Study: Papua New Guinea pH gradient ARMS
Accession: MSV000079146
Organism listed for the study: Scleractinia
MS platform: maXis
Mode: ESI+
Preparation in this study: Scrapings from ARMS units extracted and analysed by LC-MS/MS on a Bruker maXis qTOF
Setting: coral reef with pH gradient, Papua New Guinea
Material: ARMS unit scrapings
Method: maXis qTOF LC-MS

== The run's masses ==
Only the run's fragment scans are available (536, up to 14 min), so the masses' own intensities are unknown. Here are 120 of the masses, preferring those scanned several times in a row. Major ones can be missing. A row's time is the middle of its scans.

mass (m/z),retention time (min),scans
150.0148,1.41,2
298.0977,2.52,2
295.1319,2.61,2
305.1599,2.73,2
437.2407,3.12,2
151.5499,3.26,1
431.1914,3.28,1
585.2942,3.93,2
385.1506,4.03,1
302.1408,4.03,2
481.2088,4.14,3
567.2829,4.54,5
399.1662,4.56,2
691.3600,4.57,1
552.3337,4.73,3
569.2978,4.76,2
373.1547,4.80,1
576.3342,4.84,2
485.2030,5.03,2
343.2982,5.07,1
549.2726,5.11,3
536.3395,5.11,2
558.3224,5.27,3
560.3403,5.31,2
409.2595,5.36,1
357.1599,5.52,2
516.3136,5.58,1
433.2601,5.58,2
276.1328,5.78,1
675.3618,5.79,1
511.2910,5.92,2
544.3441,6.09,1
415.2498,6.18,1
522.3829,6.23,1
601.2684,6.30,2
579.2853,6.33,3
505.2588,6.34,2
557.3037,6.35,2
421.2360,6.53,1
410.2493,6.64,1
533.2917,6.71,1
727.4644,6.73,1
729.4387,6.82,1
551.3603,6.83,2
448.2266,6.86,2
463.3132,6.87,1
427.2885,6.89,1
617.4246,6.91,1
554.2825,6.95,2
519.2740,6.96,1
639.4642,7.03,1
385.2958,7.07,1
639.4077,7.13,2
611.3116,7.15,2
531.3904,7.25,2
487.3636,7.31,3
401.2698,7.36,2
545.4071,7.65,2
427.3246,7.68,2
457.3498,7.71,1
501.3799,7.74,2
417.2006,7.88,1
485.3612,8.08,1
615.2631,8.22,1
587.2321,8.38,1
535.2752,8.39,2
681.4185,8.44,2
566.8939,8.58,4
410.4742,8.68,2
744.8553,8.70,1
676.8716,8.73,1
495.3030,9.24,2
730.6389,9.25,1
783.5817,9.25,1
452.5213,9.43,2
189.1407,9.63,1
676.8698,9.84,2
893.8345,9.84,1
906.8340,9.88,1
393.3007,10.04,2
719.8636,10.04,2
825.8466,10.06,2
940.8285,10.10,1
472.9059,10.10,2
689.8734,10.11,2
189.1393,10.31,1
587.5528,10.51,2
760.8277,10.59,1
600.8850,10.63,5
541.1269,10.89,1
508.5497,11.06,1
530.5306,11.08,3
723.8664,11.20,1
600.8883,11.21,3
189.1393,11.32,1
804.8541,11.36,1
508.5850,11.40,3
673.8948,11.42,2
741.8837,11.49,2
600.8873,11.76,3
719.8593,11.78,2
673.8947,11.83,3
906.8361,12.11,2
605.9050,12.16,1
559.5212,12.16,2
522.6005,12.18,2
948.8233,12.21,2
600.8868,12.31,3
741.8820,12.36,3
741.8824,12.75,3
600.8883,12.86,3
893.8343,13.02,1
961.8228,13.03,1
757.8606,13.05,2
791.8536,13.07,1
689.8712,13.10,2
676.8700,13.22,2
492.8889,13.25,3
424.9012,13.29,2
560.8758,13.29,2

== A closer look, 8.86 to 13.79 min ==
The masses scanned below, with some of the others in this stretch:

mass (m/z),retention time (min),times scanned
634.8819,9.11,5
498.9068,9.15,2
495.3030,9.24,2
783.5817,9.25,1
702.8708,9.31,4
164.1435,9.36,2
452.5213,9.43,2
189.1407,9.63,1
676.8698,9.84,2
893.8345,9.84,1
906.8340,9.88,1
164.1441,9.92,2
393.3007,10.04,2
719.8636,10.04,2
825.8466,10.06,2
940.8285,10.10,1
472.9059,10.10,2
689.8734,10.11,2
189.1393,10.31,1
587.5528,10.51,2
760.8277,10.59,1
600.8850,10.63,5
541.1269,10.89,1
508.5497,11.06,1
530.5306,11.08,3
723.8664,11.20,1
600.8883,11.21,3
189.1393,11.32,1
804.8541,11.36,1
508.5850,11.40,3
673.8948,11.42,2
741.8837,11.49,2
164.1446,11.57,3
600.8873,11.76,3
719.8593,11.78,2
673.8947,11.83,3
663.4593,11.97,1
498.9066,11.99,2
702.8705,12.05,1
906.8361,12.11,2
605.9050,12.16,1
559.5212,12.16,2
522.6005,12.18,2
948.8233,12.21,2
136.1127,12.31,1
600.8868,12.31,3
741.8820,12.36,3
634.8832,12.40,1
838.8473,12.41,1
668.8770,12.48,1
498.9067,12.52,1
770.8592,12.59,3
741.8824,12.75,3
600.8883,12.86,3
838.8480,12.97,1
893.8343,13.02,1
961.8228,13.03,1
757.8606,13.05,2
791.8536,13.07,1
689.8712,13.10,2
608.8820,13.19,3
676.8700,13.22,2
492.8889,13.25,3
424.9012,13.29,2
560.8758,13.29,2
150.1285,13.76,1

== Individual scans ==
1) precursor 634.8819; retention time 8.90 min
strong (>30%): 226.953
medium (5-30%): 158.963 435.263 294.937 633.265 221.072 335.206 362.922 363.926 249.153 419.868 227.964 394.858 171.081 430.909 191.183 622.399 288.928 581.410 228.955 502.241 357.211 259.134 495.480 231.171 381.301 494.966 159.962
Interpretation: Likely inorganic or metal-containing ion. This scan alone may not settle the call.

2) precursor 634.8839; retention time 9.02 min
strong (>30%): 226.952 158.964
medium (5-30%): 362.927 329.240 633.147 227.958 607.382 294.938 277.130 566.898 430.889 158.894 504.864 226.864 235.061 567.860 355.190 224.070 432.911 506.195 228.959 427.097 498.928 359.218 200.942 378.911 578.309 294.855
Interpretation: Likely inorganic or metal-containing ion. This scan alone may not settle the call.

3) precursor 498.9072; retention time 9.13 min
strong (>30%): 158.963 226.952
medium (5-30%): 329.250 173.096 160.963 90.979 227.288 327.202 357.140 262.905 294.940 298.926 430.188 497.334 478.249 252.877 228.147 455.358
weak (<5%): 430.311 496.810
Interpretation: Likely inorganic or metal-containing ion.

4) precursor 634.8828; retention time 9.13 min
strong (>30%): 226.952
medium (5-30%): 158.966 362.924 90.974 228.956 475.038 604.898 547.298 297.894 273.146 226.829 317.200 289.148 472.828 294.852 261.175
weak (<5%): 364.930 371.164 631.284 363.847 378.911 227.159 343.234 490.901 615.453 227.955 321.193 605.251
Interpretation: Likely inorganic or metal-containing ion. This scan alone may not settle the call.

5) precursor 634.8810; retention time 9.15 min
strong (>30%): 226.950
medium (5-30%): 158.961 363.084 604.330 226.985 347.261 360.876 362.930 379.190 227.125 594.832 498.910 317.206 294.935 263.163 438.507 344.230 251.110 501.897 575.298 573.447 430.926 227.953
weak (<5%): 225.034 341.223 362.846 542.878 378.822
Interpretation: Likely salt cluster ion. This scan alone may not settle the call.

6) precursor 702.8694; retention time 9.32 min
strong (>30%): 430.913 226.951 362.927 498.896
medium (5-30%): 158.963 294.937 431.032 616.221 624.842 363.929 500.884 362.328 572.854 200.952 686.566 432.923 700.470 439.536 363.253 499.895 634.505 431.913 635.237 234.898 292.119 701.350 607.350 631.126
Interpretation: Probably not a sample metabolite as such: salt cluster ion, C10H6O16F6Na9+. This scan alone may not settle the call.

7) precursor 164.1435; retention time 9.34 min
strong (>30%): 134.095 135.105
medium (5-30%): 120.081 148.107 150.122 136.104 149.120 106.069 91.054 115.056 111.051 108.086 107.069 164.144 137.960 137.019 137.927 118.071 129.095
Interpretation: C11H18N+; most likely C11H17N as [M+H]+. No structure assigned.
Structure candidates for C11H17N [M+H]+, most likely first: 2-tert-butyl-6-ethylpyridine, CCc1cccc(C(C)(C)C)n1 (36%) | other (64%)
Fragment ions: 91.054 C7H7+ (loss of C4H11N) | 120.081 C8H10N+ (loss of C3H8) | 134.095 C9H12N+ (loss of C2H6) | 164.144 C11H18N+ precursor

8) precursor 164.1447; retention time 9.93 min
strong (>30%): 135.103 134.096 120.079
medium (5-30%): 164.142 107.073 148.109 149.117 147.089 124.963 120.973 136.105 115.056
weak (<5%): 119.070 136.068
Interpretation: C11H18N+; most likely C11H17N as [M+H]+. No structure assigned.
Fragment ions: 120.079 C8H10N+ (loss of C3H8) | 134.096 C9H12N+ (loss of C2H6) | 164.142 C11H18N+ precursor

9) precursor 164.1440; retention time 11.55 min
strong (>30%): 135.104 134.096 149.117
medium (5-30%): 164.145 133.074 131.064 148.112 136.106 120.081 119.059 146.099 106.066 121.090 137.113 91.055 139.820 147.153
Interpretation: C11H18N+; most likely C11H17N as [M+H]+. No structure assigned.
Fragment ions: 91.055 C7H7+ (loss of C4H11N) | 106.066 C7H8N+ (loss of C4H10) | 120.081 C8H10N+ (loss of C3H8) | 134.096 C9H12N+ (loss of C2H6) | 148.112 C10H14N+ (loss of CH4)

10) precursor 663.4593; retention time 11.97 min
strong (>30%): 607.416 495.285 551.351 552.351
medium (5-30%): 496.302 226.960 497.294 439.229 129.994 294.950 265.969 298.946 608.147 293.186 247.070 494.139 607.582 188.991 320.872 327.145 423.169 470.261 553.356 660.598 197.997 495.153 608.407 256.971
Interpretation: Best ion formula, uncertain: C42H64O4P+. This scan alone may not settle the call. Much of the strong signal is not assigned to this ion.

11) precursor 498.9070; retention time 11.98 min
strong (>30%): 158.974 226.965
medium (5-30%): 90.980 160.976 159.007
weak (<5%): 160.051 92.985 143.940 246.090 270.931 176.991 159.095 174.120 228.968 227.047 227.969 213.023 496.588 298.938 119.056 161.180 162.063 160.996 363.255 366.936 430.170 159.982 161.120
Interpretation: Likely inorganic or metal-containing ion. This scan alone may not settle the call.

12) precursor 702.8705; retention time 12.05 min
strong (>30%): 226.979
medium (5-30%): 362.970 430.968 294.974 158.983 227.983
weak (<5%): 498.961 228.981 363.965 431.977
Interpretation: Probably not a sample metabolite as such: salt cluster ion, C10H6O16F6Na9+. This scan alone may not settle the call.

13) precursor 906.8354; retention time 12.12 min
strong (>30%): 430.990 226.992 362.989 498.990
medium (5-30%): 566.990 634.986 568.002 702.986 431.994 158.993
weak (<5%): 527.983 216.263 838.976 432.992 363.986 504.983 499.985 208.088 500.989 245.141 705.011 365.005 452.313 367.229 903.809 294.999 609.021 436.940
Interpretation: Probably not a sample metabolite as such: salt cluster ion, C13H13O26Na14+. This scan alone may not settle the call.

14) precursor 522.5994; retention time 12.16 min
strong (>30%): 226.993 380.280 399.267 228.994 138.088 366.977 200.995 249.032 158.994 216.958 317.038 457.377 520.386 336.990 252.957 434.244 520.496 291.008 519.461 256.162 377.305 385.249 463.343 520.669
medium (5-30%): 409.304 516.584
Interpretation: Best ion formula, uncertain: C36H76N+. This scan alone may not settle the call.

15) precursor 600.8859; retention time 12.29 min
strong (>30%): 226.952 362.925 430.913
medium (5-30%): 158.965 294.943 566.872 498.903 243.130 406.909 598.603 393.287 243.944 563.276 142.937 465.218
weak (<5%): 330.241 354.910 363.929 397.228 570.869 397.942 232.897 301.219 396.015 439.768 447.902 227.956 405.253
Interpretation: Likely inorganic or metal-containing ion.

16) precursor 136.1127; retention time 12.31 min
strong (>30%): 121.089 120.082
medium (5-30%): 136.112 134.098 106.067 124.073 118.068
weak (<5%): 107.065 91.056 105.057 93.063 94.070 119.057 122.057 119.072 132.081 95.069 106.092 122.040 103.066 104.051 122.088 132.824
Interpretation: The ion is C9H14N+. Likely class: Pyridines and derivatives.
Fragment ions: 120.082 C8H10N+ (loss of CH4) | 136.112 C9H14N+ precursor

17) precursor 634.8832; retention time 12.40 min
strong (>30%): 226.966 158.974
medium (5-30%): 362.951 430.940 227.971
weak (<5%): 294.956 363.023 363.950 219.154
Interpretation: Likely inorganic or metal-containing ion.

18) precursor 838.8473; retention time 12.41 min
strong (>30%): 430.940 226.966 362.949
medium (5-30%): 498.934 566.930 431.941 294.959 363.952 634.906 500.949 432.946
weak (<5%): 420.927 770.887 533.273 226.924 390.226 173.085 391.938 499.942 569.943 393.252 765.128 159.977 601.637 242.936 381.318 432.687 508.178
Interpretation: Probably not a sample metabolite as such: salt cluster ion, C12H12O24Na13+. This scan alone may not settle the call.

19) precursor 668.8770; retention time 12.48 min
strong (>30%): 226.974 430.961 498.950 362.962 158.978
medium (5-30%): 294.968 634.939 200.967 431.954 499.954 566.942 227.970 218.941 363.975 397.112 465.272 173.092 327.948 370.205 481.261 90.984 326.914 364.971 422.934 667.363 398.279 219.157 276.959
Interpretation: Likely inorganic or metal-containing ion. This scan alone may not settle the call.

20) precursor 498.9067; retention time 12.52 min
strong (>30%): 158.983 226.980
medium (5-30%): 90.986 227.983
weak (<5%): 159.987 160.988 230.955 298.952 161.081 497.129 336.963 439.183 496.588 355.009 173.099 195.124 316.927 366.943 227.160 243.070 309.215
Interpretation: Likely inorganic or metal-containing ion. This scan alone may not settle the call.

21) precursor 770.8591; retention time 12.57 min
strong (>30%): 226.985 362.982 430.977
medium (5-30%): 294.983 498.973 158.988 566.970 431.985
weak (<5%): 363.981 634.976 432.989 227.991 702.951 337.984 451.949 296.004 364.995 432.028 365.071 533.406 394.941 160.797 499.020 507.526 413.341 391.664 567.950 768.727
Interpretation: Probably not a sample metabolite as such: salt cluster ion, C11H7O18F6Na10+. This scan alone may not settle the call.

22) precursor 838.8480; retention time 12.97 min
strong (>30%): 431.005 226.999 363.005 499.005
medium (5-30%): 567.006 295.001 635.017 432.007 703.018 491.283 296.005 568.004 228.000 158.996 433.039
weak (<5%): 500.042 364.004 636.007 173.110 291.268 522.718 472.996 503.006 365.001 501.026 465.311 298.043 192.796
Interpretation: Probably not a sample metabolite as such: salt cluster ion, C12H12O24Na13+. This scan alone may not settle the call.

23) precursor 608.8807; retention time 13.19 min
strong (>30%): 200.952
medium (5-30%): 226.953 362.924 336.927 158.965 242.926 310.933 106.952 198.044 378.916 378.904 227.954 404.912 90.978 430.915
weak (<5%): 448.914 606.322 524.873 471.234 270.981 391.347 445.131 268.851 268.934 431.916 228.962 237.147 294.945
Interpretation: Likely inorganic or metal-containing ion. This scan alone may not settle the call.

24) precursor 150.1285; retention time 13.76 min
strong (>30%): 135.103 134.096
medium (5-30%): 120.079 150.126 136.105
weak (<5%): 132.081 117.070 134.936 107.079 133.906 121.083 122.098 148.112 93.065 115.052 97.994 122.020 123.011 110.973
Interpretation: Best ion formula, uncertain: C10H16N+. This scan alone may not settle the call.
Fragment ions: 120.079 C8H10N+ (loss of C2H6) | 134.096 C9H12N+ (loss of CH4) | 150.126 C10H16N+ precursor

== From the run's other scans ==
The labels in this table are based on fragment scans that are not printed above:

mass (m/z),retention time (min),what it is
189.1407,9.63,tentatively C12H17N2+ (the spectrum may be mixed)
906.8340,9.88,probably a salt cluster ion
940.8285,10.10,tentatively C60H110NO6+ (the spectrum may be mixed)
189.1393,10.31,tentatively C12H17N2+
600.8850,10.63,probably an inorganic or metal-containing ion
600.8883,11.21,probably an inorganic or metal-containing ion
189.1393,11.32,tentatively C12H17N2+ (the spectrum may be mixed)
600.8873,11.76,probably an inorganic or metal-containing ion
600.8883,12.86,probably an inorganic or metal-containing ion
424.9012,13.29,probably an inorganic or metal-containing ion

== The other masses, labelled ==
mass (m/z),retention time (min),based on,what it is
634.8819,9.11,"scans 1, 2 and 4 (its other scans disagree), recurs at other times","probably an inorganic or metal-containing ion (perhaps background, or a peak's tail)"
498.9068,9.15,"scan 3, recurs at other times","probably an inorganic or metal-containing ion (perhaps background, or a peak's tail)"
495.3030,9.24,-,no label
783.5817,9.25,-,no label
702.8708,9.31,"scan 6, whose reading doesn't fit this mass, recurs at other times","no label (perhaps background, or a peak's tail)"
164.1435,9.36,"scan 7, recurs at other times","probably C11H17N [M+H]+ (perhaps background, or a peak's tail)"
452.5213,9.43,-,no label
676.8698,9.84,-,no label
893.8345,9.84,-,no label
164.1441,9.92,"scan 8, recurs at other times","probably C11H17N [M+H]+ (perhaps background, or a peak's tail)"
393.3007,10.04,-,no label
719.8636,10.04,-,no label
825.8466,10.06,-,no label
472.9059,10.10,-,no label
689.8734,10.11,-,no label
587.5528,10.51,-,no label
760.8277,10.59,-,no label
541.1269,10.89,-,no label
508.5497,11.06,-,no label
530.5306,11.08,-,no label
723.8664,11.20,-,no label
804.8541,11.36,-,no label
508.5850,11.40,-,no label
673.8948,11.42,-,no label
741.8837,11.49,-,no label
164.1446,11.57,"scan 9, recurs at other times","probably C11H17N [M+H]+ (perhaps background, or a peak's tail)"
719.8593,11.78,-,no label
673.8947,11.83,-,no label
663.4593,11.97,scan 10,tentatively C42H64O4P+ (the spectrum may be mixed)
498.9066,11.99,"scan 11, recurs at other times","probably an inorganic or metal-containing ion (perhaps background, or a peak's tail)"
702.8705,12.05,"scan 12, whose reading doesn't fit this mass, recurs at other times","no label (perhaps background, or a peak's tail)"
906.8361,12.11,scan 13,probably a salt cluster ion
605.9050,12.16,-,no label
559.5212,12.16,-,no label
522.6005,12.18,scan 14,tentatively C36H76N+
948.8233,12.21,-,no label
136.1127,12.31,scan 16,C9H14N+
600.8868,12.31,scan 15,probably an inorganic or metal-containing ion
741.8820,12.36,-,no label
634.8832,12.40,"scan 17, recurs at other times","probably an inorganic or metal-containing ion (perhaps background, or a peak's tail)"
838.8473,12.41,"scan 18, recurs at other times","probably a salt cluster ion (perhaps background, or a peak's tail)"
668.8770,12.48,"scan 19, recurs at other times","probably an inorganic or metal-containing ion (perhaps background, or a peak's tail)"
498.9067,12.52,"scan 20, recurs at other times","probably an inorganic or metal-containing ion (perhaps background, or a peak's tail)"
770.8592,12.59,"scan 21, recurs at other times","probably a salt cluster ion (perhaps background, or a peak's tail)"
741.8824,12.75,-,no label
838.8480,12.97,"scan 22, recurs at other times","probably a salt cluster ion (perhaps background, or a peak's tail)"
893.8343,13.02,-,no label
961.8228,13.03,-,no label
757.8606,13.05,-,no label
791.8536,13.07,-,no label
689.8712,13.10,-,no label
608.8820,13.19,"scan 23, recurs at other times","probably an inorganic or metal-containing ion (perhaps background, or a peak's tail)"
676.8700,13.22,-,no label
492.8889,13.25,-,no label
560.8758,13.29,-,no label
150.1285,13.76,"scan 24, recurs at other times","tentatively C10H16N+ (perhaps background, or a peak's tail)"